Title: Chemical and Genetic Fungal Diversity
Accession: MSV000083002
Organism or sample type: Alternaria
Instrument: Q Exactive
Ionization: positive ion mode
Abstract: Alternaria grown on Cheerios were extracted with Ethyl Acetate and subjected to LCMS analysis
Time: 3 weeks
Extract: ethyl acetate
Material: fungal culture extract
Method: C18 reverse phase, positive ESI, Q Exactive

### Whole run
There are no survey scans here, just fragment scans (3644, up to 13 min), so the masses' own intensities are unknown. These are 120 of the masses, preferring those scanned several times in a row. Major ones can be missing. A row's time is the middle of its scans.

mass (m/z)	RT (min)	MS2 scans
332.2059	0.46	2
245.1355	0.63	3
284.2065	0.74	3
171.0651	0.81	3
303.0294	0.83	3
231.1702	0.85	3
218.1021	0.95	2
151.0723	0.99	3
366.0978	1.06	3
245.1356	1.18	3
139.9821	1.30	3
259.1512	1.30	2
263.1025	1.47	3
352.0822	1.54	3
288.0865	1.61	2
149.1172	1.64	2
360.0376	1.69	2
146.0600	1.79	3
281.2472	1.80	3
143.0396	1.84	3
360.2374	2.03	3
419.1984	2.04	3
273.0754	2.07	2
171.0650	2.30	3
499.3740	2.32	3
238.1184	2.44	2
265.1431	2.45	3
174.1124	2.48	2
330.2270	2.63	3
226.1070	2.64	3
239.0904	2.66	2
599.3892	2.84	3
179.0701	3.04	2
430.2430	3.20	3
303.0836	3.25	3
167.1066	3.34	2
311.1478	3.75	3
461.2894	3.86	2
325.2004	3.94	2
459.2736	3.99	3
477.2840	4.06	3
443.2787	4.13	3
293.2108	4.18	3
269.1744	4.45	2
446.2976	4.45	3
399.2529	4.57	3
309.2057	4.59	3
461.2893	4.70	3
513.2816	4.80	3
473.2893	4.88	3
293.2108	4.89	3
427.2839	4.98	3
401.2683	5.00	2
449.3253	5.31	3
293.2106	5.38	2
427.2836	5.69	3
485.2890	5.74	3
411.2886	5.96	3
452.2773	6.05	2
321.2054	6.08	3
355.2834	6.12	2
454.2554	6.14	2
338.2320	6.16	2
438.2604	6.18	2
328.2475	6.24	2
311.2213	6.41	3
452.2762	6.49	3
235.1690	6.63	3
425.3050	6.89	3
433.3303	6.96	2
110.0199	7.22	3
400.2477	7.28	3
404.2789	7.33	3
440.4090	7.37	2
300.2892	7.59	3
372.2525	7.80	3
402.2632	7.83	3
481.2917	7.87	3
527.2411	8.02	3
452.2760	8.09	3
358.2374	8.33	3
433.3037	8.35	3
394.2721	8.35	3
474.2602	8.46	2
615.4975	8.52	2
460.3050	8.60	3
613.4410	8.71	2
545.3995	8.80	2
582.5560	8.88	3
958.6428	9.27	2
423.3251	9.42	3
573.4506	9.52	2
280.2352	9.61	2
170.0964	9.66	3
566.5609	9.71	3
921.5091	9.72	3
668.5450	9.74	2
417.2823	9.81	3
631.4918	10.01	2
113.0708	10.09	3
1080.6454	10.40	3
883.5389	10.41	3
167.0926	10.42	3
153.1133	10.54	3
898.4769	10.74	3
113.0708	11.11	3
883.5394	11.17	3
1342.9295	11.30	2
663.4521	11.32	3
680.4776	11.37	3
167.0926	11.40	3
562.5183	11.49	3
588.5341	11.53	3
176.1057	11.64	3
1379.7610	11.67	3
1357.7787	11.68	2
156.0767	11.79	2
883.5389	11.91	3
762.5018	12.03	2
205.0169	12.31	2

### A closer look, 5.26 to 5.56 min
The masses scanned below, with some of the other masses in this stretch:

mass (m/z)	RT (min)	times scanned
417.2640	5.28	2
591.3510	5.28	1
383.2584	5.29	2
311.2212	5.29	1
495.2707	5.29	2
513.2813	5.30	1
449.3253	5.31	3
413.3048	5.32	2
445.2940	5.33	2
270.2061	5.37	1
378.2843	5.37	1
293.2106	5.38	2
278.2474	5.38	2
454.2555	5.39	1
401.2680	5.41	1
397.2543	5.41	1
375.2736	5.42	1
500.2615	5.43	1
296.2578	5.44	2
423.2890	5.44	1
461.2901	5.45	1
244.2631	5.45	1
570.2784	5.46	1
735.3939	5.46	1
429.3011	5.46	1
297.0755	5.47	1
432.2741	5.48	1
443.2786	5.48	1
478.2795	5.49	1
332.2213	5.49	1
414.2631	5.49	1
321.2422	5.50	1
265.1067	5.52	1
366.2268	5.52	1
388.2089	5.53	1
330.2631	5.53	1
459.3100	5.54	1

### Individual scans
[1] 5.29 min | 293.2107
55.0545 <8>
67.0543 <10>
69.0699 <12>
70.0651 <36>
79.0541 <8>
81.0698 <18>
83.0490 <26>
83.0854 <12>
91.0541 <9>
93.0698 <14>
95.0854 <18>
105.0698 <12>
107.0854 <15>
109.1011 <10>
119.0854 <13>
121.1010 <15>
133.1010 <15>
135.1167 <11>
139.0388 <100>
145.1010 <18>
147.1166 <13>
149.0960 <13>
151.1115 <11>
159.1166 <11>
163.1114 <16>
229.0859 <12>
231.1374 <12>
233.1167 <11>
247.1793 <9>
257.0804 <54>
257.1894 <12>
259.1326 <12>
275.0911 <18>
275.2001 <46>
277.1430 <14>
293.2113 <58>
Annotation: Losses from the precursor: H2O to 275.2001, 2 H2O to 257.1894. Small ions: 163.1114 C11H15O+, 159.1166 C12H15+, 151.1115 C10H15O+, 149.0960 C10H13O+, 147.1166 C11H15+, 145.1010 C11H13+, 139.0388 C7H7O3+, 135.1167 C10H15+, 133.1010 C10H13+, 119.0854 C9H11+, 109.1011 C8H13+, 107.0854 C8H11+, 105.0698 C8H9+, 95.0854 C7H11+, 93.0698 C7H9+, 91.0541 C7H7+, 83.0854 C6H11+, 83.0490 C5H7O+, 81.0698 C6H9+, 79.0541 C6H7+, 70.0651 C4H8N+, 69.0699 C5H9+, 67.0543 C5H7+, 55.0545 C4H7+. Possible markers: 70.0651 (proline immonium).

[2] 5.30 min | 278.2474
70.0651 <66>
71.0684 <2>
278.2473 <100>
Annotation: Likely formula C18H31NO ([M+H]+, ion C18H32NO+).
Annotated peaks:
m/z 278.2473 C18H32NO+ precursor
m/z 70.0651 C4H8N+

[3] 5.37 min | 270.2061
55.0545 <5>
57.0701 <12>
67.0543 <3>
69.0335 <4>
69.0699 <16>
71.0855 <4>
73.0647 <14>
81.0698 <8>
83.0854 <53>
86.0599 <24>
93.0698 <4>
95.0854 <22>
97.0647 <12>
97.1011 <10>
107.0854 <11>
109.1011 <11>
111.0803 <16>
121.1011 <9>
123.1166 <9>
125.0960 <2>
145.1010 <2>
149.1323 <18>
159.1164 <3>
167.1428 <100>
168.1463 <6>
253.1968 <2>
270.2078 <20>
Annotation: Composition C15H28NO3+; not identified further.
Annotated peaks:
m/z 270.2078 C15H28NO3+ precursor
m/z 167.1428 C11H19O+
m/z 149.1323 C11H17+
m/z 123.1166 C9H15+
m/z 111.0803 C7H11O+
m/z 109.1011 C8H13+
m/z 107.0854 C8H11+
m/z 97.1011 C7H13+
m/z 97.0647 C6H9O+
m/z 95.0854 C7H11+
m/z 93.0698 C7H9+
m/z 86.0599 C4H8NO+
m/z 83.0854 C6H11+
m/z 81.0698 C6H9+
m/z 73.0647 C4H9O+
m/z 69.0699 C5H9+
m/z 57.0701 C4H9+
m/z 55.0545 C4H7+

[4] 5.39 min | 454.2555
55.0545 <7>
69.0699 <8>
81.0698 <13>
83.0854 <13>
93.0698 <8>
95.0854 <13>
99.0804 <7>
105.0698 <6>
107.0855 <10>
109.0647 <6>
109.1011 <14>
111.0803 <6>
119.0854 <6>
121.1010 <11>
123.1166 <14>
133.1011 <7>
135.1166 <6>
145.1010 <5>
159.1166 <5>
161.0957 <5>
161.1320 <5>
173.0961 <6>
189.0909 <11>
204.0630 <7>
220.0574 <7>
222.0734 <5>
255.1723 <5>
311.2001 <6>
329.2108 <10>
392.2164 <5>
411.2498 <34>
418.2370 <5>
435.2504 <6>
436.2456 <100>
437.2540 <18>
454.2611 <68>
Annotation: Losses from the precursor: H2O to 436.2456, HNCO to 411.2498. Formula candidates: C20H41NO8P+, score 0.73; C25H37NNaO5+, score 0.21. If right, neutral C20H40NO8P, [M+H]+. Under C20H41NO8P+: fragments: 436.2456 C20H39NO7P+, 411.2498 C19H40O7P+, 255.1723 C11H28O4P+, 220.0574 C4H15NO7P+, 204.0630 C4H15NO6P+, 189.0909 C12H13O2+, 173.0961 C12H13O+, 161.1320 C12H17+, 161.0957 C11H13O+, 159.1166 C12H15+, 145.1010 C11H13+, 135.1166 C10H15+, 133.1011 C10H13+, 123.1166 C9H15+, 119.0854 C9H11+, 111.0803 C7H11O+, 109.1011 C8H13+, 109.0647 C7H9O+, 107.0855 C8H11+, 105.0698 C8H9+, 99.0804 C6H11O+, 95.0854 C7H11+, 93.0698 C7H9+, 83.0854 C6H11+, 81.0698 C6H9+, 69.0699 C5H9+, 55.0545 C4H7+.

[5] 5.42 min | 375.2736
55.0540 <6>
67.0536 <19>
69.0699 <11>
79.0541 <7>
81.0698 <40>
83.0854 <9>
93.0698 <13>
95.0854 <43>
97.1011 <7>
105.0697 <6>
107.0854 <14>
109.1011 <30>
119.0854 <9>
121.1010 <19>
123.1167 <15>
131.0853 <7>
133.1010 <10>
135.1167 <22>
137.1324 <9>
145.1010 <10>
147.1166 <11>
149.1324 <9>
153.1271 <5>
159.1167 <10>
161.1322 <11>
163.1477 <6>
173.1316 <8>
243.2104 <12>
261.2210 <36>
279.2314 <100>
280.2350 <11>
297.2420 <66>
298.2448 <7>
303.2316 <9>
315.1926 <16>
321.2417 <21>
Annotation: Likely formula C20H38O6 ([M+H]+, ion C20H39O6+). Class: Fatty Acyls.
Annotated peaks:
m/z 321.2417 C20H33O3+ loss of 3 H2O
m/z 303.2316 C20H31O2+
m/z 297.2420 C18H33O3+ loss of C2H6O3
m/z 279.2314 C18H31O2+
m/z 261.2210 C18H29O+
m/z 243.2104 C18H27+
m/z 173.1316 C13H17+
m/z 163.1477 C12H19+
m/z 161.1322 C12H17+
m/z 159.1167 C12H15+
m/z 153.1271 C10H17O+
m/z 149.1324 C11H17+
m/z 147.1166 C11H15+
m/z 145.1010 C11H13+
m/z 137.1324 C10H17+
m/z 135.1167 C10H15+
m/z 133.1010 C10H13+
m/z 131.0853 C10H11+
m/z 123.1167 C9H15+
m/z 119.0854 C9H11+
m/z 109.1011 C8H13+
m/z 107.0854 C8H11+
m/z 105.0697 C8H9+
m/z 97.1011 C7H13+
m/z 95.0854 C7H11+
m/z 93.0698 C7H9+
m/z 83.0854 C6H11+
m/z 81.0698 C6H9+
m/z 79.0541 C6H7+
m/z 69.0699 C5H9+
m/z 67.0536 C5H7+
m/z 55.0540 C4H7+

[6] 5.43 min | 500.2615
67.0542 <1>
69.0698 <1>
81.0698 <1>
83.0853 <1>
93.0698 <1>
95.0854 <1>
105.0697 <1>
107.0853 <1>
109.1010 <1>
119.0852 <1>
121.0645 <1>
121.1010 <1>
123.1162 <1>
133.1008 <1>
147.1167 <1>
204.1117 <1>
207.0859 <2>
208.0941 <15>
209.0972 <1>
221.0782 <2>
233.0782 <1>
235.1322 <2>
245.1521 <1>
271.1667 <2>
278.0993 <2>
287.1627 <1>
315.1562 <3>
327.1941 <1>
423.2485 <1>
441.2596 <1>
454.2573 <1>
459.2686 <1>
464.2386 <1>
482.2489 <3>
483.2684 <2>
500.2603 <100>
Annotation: Likely formula C26H39NO7 ([M+Na]+, ion C26H39NNaO7+).
Annotated peaks:
m/z 500.2603 C26H39NNaO7+ precursor
m/z 454.2573 C25H37NNaO5+ loss of CH2O2
m/z 441.2596 C25H38NaO5+ loss of CHNO2
m/z 327.1941 C21H27O3+
m/z 315.1562 C17H24NaO4+
m/z 278.0993 C12H17NNaO5+
m/z 271.1667 C16H24NaO2+
m/z 235.1322 C14H19O3+
m/z 233.0782 C11H14NaO4+
m/z 221.0782 C10H14NaO4+
m/z 208.0941 C9H15NNaO3+
m/z 207.0859 C8H15O6+
m/z 147.1167 C11H15+
m/z 133.1008 C10H13+
m/z 123.1162 C9H15+
m/z 121.0645 C8H9O+
m/z 119.0852 C9H11+
m/z 109.1010 C8H13+
m/z 107.0853 C8H11+
m/z 105.0697 C8H9+
m/z 95.0854 C7H11+
m/z 93.0698 C7H9+
m/z 83.0853 C6H11+
m/z 81.0698 C6H9+
m/z 69.0698 C5H9+
m/z 67.0542 C5H7+

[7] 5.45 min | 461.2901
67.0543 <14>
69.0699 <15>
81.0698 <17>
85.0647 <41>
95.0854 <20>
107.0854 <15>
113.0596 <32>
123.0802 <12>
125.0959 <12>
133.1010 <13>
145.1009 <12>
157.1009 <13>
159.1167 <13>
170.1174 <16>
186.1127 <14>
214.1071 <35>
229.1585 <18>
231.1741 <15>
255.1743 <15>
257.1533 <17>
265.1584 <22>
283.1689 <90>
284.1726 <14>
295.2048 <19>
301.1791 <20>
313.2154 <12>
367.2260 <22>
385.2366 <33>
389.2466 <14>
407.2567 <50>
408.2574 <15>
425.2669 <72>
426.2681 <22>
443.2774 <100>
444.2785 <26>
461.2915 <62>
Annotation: Likely formula C27H40O6 ([M+H]+, ion C27H41O6+). Class: Steroids and steroid derivatives.
Annotated peaks:
m/z 461.2915 C27H41O6+ precursor
m/z 443.2774 C27H39O5+ loss of H2O
m/z 425.2669 C27H37O4+ loss of 2 H2O
m/z 407.2567 C27H35O3+ loss of 3 H2O
m/z 389.2466 C27H33O2+
m/z 385.2366 C24H33O4+ loss of C3H8O2
m/z 367.2260 C24H31O3+
m/z 313.2154 C21H29O2+
m/z 301.1791 C19H25O3+
m/z 295.2048 C21H27O+
m/z 283.1689 C19H23O2+
m/z 257.1533 C17H21O2+
m/z 255.1743 C18H23O+
m/z 231.1741 C16H23O+
m/z 229.1585 C16H21O+
m/z 159.1167 C12H15+
m/z 157.1009 C12H13+
m/z 145.1009 C11H13+
m/z 133.1010 C10H13+
m/z 125.0959 C8H13O+
m/z 123.0802 C8H11O+
m/z 113.0596 C6H9O2+
m/z 107.0854 C8H11+
m/z 95.0854 C7H11+
m/z 85.0647 C5H9O+
m/z 81.0698 C6H9+
m/z 69.0699 C5H9+
m/z 67.0543 C5H7+

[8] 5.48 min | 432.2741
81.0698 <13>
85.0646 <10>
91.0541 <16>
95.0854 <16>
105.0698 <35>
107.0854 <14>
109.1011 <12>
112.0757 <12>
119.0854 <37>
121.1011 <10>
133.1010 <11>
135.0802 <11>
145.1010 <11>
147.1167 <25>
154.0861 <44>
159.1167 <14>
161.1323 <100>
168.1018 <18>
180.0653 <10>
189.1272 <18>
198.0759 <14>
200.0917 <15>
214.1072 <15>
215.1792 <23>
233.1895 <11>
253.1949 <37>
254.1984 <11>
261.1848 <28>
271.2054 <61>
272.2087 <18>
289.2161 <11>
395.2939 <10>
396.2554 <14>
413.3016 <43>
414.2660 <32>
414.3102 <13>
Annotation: Likely formula C25H37NO5 ([M+H]+, ion C25H38NO5+).
Annotated peaks:
m/z 289.2161 C19H29O2+
m/z 271.2054 C19H27O+
m/z 261.1848 C17H25O2+
m/z 253.1949 C19H25+
m/z 233.1895 C16H25O+
m/z 215.1792 C16H23+
m/z 214.1072 C10H16NO4+
m/z 200.0917 C9H14NO4+
m/z 198.0759 C9H12NO4+
m/z 189.1272 C13H17O+
m/z 180.0653 C9H10NO3+
m/z 168.1018 C9H14NO2+
m/z 161.1323 C12H17+
m/z 159.1167 C12H15+
m/z 154.0861 C8H12NO2+
m/z 147.1167 C11H15+
m/z 145.1010 C11H13+
m/z 135.0802 C9H11O+
m/z 133.1010 C10H13+
m/z 119.0854 C9H11+
m/z 112.0757 C6H10NO+
m/z 109.1011 C8H13+
m/z 107.0854 C8H11+
m/z 105.0698 C8H9+
m/z 95.0854 C7H11+
m/z 91.0541 C7H7+
m/z 85.0646 C5H9O+
m/z 81.0698 C6H9+

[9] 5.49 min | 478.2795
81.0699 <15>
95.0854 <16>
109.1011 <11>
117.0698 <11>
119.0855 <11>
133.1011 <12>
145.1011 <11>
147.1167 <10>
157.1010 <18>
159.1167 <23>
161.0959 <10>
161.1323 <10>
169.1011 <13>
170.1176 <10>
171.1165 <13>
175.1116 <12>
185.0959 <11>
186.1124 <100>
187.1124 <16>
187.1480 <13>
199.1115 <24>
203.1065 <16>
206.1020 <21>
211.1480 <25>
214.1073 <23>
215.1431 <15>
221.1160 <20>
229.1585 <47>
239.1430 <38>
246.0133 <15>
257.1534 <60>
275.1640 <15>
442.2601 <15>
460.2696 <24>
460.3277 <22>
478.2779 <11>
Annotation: Comes out with scan 6, and the two masses fit one molecule, C26H39NO7, as [M+Na]+ there and [M+H]+ here. That would make the ion C26H40NO7+.
Candidates for C26H39NO7 [M+H]+, with the chance of each:
CC(=CC(C)C(=O)CCCC1CC(=O)NC(=O)C1)C1OC(=O)C=CCCCCC(O)C(O)C1C (in silico), p=0.05
CC(=CC(C)C(=O)CCCC1CC(=O)NC(=O)C1)C(O)C(C)C(O)CC=CCCC=CC(=O)O, p=0.04
CC(=CC(C)CCC=CCCC=CC(=O)O)C(O)C(C)C(=O)CC(O)CC1CC(=O)NC(=O)C1, p=0.04
something else, p=0.87
Annotated peaks:
m/z 478.2779 C26H40NO7+ precursor
m/z 460.2696 C26H38NO6+ loss of H2O
m/z 275.1640 C17H23O3+
m/z 257.1534 C17H21O2+
m/z 239.1430 C17H19O+
m/z 229.1585 C16H21O+
m/z 221.1160 C13H17O3+
m/z 215.1431 C15H19O+
m/z 214.1073 C10H16NO4+
m/z 211.1480 C16H19+
m/z 206.1020 C8H16NO5+
m/z 203.1065 C13H15O2+
m/z 199.1115 C14H15O+
m/z 187.1480 C14H19+
m/z 187.1124 C13H15O+
m/z 186.1124 C9H16NO3+
m/z 185.0959 C13H13O+
m/z 175.1116 C12H15O+
m/z 171.1165 C13H15+
m/z 170.1176 C9H16NO2+
m/z 169.1011 C13H13+
m/z 161.1323 C12H17+
m/z 161.0959 C11H13O+
m/z 159.1167 C12H15+
m/z 157.1010 C12H13+
m/z 147.1167 C11H15+
m/z 145.1011 C11H13+
m/z 133.1011 C10H13+
m/z 119.0855 C9H11+
m/z 117.0698 C9H9+
m/z 109.1011 C8H13+
m/z 95.0854 C7H11+
m/z 81.0699 C6H9+

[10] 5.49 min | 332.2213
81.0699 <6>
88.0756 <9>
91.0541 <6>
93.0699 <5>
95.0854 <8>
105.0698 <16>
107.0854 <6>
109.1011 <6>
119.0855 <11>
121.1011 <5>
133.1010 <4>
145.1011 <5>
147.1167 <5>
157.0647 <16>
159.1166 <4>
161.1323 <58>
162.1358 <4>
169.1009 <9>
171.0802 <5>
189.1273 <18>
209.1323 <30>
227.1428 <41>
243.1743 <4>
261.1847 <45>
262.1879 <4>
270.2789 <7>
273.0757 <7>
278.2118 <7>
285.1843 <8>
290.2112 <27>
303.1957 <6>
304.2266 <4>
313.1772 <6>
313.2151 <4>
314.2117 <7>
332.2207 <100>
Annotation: Composition C20H30NO3+; not identified further.
Annotated peaks:
m/z 332.2207 C20H30NO3+ precursor
m/z 314.2117 C20H28NO2+ loss of H2O
m/z 304.2266 C19H30NO2+ loss of CO
m/z 303.1957 C19H27O3+ loss of CH3N
m/z 290.2112 C18H28NO2+ loss of C2H2O
m/z 285.1843 C19H25O2+ loss of CH5NO
m/z 278.2118 C17H28NO2+ loss of C3H2O
m/z 261.1847 C17H25O2+ loss of C3H5NO
m/z 243.1743 C17H23O+ loss of C3H7NO2
m/z 227.1428 C16H19O+
m/z 189.1273 C13H17O+
m/z 171.0802 C12H11O+
m/z 169.1009 C13H13+
m/z 161.1323 C12H17+
m/z 159.1166 C12H15+
m/z 157.0647 C11H9O+
m/z 147.1167 C11H15+
m/z 145.1011 C11H13+
m/z 133.1010 C10H13+
m/z 119.0855 C9H11+
m/z 109.1011 C8H13+
m/z 107.0854 C8H11+
m/z 105.0698 C8H9+
m/z 95.0854 C7H11+
m/z 93.0699 C7H9+
m/z 91.0541 C7H7+
m/z 88.0756 C4H10NO+
m/z 81.0699 C6H9+

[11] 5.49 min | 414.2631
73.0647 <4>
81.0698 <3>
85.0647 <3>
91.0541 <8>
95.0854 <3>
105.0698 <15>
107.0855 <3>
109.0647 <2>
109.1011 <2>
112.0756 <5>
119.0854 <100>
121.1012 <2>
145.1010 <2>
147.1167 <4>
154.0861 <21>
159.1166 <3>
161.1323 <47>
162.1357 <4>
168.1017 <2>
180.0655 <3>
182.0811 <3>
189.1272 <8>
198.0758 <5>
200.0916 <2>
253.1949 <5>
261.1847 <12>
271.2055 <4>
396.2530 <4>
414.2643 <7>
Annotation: Appears at about the same time as scan 8, and together they fit one molecule, C25H37NO5, as [M+H]+ there and [M+H-H2O]+ here. So this ion is probably C25H36NO4+.
Annotated peaks:
m/z 414.2643 C25H36NO4+ precursor
m/z 271.2055 C19H27O+
m/z 261.1847 C17H25O2+
m/z 253.1949 C19H25+
m/z 198.0758 C9H12NO4+
m/z 189.1272 C13H17O+
m/z 161.1323 C12H17+
m/z 154.0861 C8H12NO2+
m/z 147.1167 C11H15+
m/z 119.0854 C9H11+
m/z 112.0756 C6H10NO+
m/z 105.0698 C8H9+
m/z 91.0541 C7H7+

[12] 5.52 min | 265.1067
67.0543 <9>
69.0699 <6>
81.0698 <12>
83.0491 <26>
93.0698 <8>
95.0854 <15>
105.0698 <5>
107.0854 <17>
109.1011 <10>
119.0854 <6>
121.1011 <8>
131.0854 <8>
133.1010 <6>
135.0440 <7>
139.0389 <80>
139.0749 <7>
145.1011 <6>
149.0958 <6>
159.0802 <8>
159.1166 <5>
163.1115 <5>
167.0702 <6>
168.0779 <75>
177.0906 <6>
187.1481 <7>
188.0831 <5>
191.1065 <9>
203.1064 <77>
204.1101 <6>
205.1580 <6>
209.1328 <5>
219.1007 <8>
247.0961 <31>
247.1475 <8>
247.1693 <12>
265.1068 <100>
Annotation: Composition C14H17O5+; not identified further.
Annotated peaks:
m/z 265.1068 C14H17O5+ precursor
m/z 247.0961 C14H15O4+ loss of H2O
m/z 219.1007 C13H15O3+ loss of CH2O2
m/z 203.1064 C13H15O2+ loss of CH2O3
m/z 191.1065 C12H15O2+ loss of C2H2O3
m/z 177.0906 C11H13O2+ loss of C3H4O3
m/z 168.0779 C9H12O3+•
m/z 167.0702 C9H11O3+ loss of C5H6O2
m/z 163.1115 C11H15O+
m/z 159.1166 C12H15+
m/z 159.0802 C11H11O+
m/z 149.0958 C10H13O+
m/z 145.1011 C11H13+
m/z 139.0749 C8H11O2+
m/z 139.0389 C7H7O3+
m/z 135.0440 C8H7O2+
m/z 133.1010 C10H13+
m/z 131.0854 C10H11+
m/z 119.0854 C9H11+
m/z 109.1011 C8H13+
m/z 107.0854 C8H11+
m/z 105.0698 C8H9+
m/z 95.0854 C7H11+
m/z 93.0698 C7H9+
m/z 83.0491 C5H7O+
m/z 81.0698 C6H9+
m/z 69.0699 C5H9+
m/z 67.0543 C5H7+

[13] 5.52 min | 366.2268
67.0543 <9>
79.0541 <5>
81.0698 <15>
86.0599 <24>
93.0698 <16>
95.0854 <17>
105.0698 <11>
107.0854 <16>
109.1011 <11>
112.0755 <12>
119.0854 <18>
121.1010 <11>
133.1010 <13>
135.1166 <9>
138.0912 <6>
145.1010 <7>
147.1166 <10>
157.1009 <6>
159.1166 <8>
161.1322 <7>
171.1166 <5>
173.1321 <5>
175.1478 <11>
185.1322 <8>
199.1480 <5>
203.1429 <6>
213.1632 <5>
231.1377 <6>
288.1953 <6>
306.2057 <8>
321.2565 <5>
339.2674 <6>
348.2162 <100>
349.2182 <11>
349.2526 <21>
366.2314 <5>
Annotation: Composition C20H32NO5+; not identified further.
Annotated peaks:
m/z 366.2314 C20H32NO5+ precursor
m/z 348.2162 C20H30NO4+ loss of H2O
m/z 306.2057 C18H28NO3+ loss of C2H4O2
m/z 288.1953 C18H26NO2+ loss of C2H6O3
m/z 231.1377 C15H19O2+
m/z 213.1632 C16H21+
m/z 203.1429 C14H19O+
m/z 199.1480 C15H19+
m/z 185.1322 C14H17+
m/z 175.1478 C13H19+
m/z 173.1321 C13H17+
m/z 171.1166 C13H15+
m/z 161.1322 C12H17+
m/z 159.1166 C12H15+
m/z 157.1009 C12H13+
m/z 147.1166 C11H15+
m/z 145.1010 C11H13+
m/z 138.0912 C8H12NO+
m/z 135.1166 C10H15+
m/z 133.1010 C10H13+
m/z 119.0854 C9H11+
m/z 112.0755 C6H10NO+
m/z 109.1011 C8H13+
m/z 107.0854 C8H11+
m/z 105.0698 C8H9+
m/z 95.0854 C7H11+
m/z 93.0698 C7H9+
m/z 86.0599 C4H8NO+
m/z 81.0698 C6H9+
m/z 79.0541 C6H7+
m/z 67.0543 C5H7+

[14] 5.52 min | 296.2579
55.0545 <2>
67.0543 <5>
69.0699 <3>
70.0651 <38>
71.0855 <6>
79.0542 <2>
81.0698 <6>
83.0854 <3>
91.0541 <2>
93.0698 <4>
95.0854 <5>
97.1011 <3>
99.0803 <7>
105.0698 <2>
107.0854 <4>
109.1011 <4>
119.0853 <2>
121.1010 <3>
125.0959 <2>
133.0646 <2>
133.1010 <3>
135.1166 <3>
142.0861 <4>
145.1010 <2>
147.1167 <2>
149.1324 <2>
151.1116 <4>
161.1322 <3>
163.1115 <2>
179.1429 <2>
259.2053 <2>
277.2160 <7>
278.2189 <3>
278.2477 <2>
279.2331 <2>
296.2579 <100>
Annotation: Composition C18H34NO2+; not identified further.
Annotated peaks:
m/z 296.2579 C18H34NO2+ precursor
m/z 278.2477 C18H32NO+ loss of H2O
m/z 179.1429 C12H19O+
m/z 161.1322 C12H17+
m/z 151.1116 C10H15O+
m/z 149.1324 C11H17+
m/z 147.1167 C11H15+
m/z 145.1010 C11H13+
m/z 135.1166 C10H15+
m/z 133.1010 C10H13+
m/z 133.0646 C9H9O+
m/z 125.0959 C8H13O+
m/z 119.0853 C9H11+
m/z 109.1011 C8H13+
m/z 107.0854 C8H11+
m/z 105.0698 C8H9+
m/z 99.0803 C6H11O+
m/z 97.1011 C7H13+
m/z 95.0854 C7H11+
m/z 93.0698 C7H9+
m/z 91.0541 C7H7+
m/z 83.0854 C6H11+
m/z 81.0698 C6H9+
m/z 79.0542 C6H7+
m/z 71.0855 C5H11+
m/z 69.0699 C5H9+
m/z 67.0543 C5H7+
m/z 55.0545 C4H7+

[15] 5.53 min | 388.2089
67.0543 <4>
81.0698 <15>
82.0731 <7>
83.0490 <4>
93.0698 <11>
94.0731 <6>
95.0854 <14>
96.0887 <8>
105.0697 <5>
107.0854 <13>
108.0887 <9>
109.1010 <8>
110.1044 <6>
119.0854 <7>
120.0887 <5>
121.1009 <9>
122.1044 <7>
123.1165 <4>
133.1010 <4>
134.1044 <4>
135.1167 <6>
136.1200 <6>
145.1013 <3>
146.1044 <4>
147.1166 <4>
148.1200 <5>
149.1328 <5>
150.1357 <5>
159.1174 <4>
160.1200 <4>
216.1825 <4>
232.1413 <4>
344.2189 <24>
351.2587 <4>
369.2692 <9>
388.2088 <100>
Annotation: Likely formula C20H31NO5 ([M+Na]+, ion C20H31NNaO5+). This ion alone may not settle the call.
Annotated peaks:
m/z 388.2088 C20H31NNaO5+ precursor
m/z 344.2189 C19H31NNaO3+ loss of CO2
m/z 159.1174 C12H15+
m/z 149.1328 C11H17+
m/z 147.1166 C11H15+
m/z 145.1013 C11H13+
m/z 135.1167 C10H15+
m/z 133.1010 C10H13+
m/z 123.1165 C9H15+
m/z 119.0854 C9H11+
m/z 109.1010 C8H13+
m/z 107.0854 C8H11+
m/z 105.0697 C8H9+
m/z 95.0854 C7H11+
m/z 93.0698 C7H9+
m/z 83.0490 C5H7O+
m/z 81.0698 C6H9+
m/z 67.0543 C5H7+

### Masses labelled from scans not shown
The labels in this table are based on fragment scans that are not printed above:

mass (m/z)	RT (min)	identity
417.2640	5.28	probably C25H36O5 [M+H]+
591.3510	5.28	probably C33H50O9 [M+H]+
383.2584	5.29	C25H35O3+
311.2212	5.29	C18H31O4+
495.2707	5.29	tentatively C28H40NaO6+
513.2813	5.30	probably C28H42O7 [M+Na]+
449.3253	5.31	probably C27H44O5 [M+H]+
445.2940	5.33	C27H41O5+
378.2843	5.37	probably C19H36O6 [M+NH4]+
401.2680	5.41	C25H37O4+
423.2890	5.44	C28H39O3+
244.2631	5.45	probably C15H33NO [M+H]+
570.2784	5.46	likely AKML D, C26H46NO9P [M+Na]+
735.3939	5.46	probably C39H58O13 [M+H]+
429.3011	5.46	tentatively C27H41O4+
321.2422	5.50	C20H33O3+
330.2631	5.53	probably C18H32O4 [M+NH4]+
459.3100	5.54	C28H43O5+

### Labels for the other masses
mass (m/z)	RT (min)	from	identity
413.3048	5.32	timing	probably [M+H-2H2O]+ of the molecule that gives 449.3253 (C27H44O5)
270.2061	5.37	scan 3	C15H28NO3+
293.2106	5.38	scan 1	no label
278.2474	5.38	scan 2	probably C18H31NO [M+H]+
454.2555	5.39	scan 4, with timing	probably [M+Na]+ of the molecule that gives 432.2741 (C25H37NO5)
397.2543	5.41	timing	probably [M+Na]+ of the molecule that gives 375.2736 (C20H38O6)
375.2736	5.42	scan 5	probably C20H38O6 [M+H]+
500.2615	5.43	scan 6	probably C26H39NO7 [M+Na]+
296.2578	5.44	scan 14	C18H34NO2+
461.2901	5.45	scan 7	probably C27H40O6 [M+H]+
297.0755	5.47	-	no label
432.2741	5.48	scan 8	probably C25H37NO5 [M+H]+
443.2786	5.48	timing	probably [M+H-H2O]+ of the molecule that gives 461.2901 (C27H40O6)
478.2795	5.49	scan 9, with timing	probably [M+H]+ of the molecule that gives 500.2615 (C26H39NO7)
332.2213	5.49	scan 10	C20H30NO3+
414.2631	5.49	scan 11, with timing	probably [M+H-H2O]+ of the molecule that gives 432.2741 (C25H37NO5)
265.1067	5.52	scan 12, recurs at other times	C14H17O5+ (perhaps background, or a peak's tail)
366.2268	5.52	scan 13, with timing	probably [M+H]+ of the molecule that gives 388.2089 (C20H31NO5)
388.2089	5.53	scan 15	probably C20H31NO5 [M+Na]+

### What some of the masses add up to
- At 5.31 min, 2 masses probably come from one molecule, C27H44O5: 449.3253 [M+H]+ and 413.3048 [M+H-2H2O]+.
- At 5.42 min, 2 masses probably come from one molecule, C20H38O6: 375.2736 [M+H]+ and 397.2543 [M+Na]+.
- At 5.43 min, 2 masses probably come from one molecule, C26H39NO7: 500.2615 [M+Na]+ and 478.2795 [M+H]+.
- At 5.45 min, 2 masses probably come from one molecule, C27H40O6: 461.2901 [M+H]+ and 443.2786 [M+H-H2O]+.
- At 5.48 min, 3 masses probably come from one molecule, C25H37NO5: 432.2741 [M+H]+, 454.2555 [M+Na]+ and 414.2631 [M+H-H2O]+.
- At 5.53 min, 2 masses probably come from one molecule, C20H31NO5: 388.2089 [M+Na]+ and 366.2268 [M+H]+.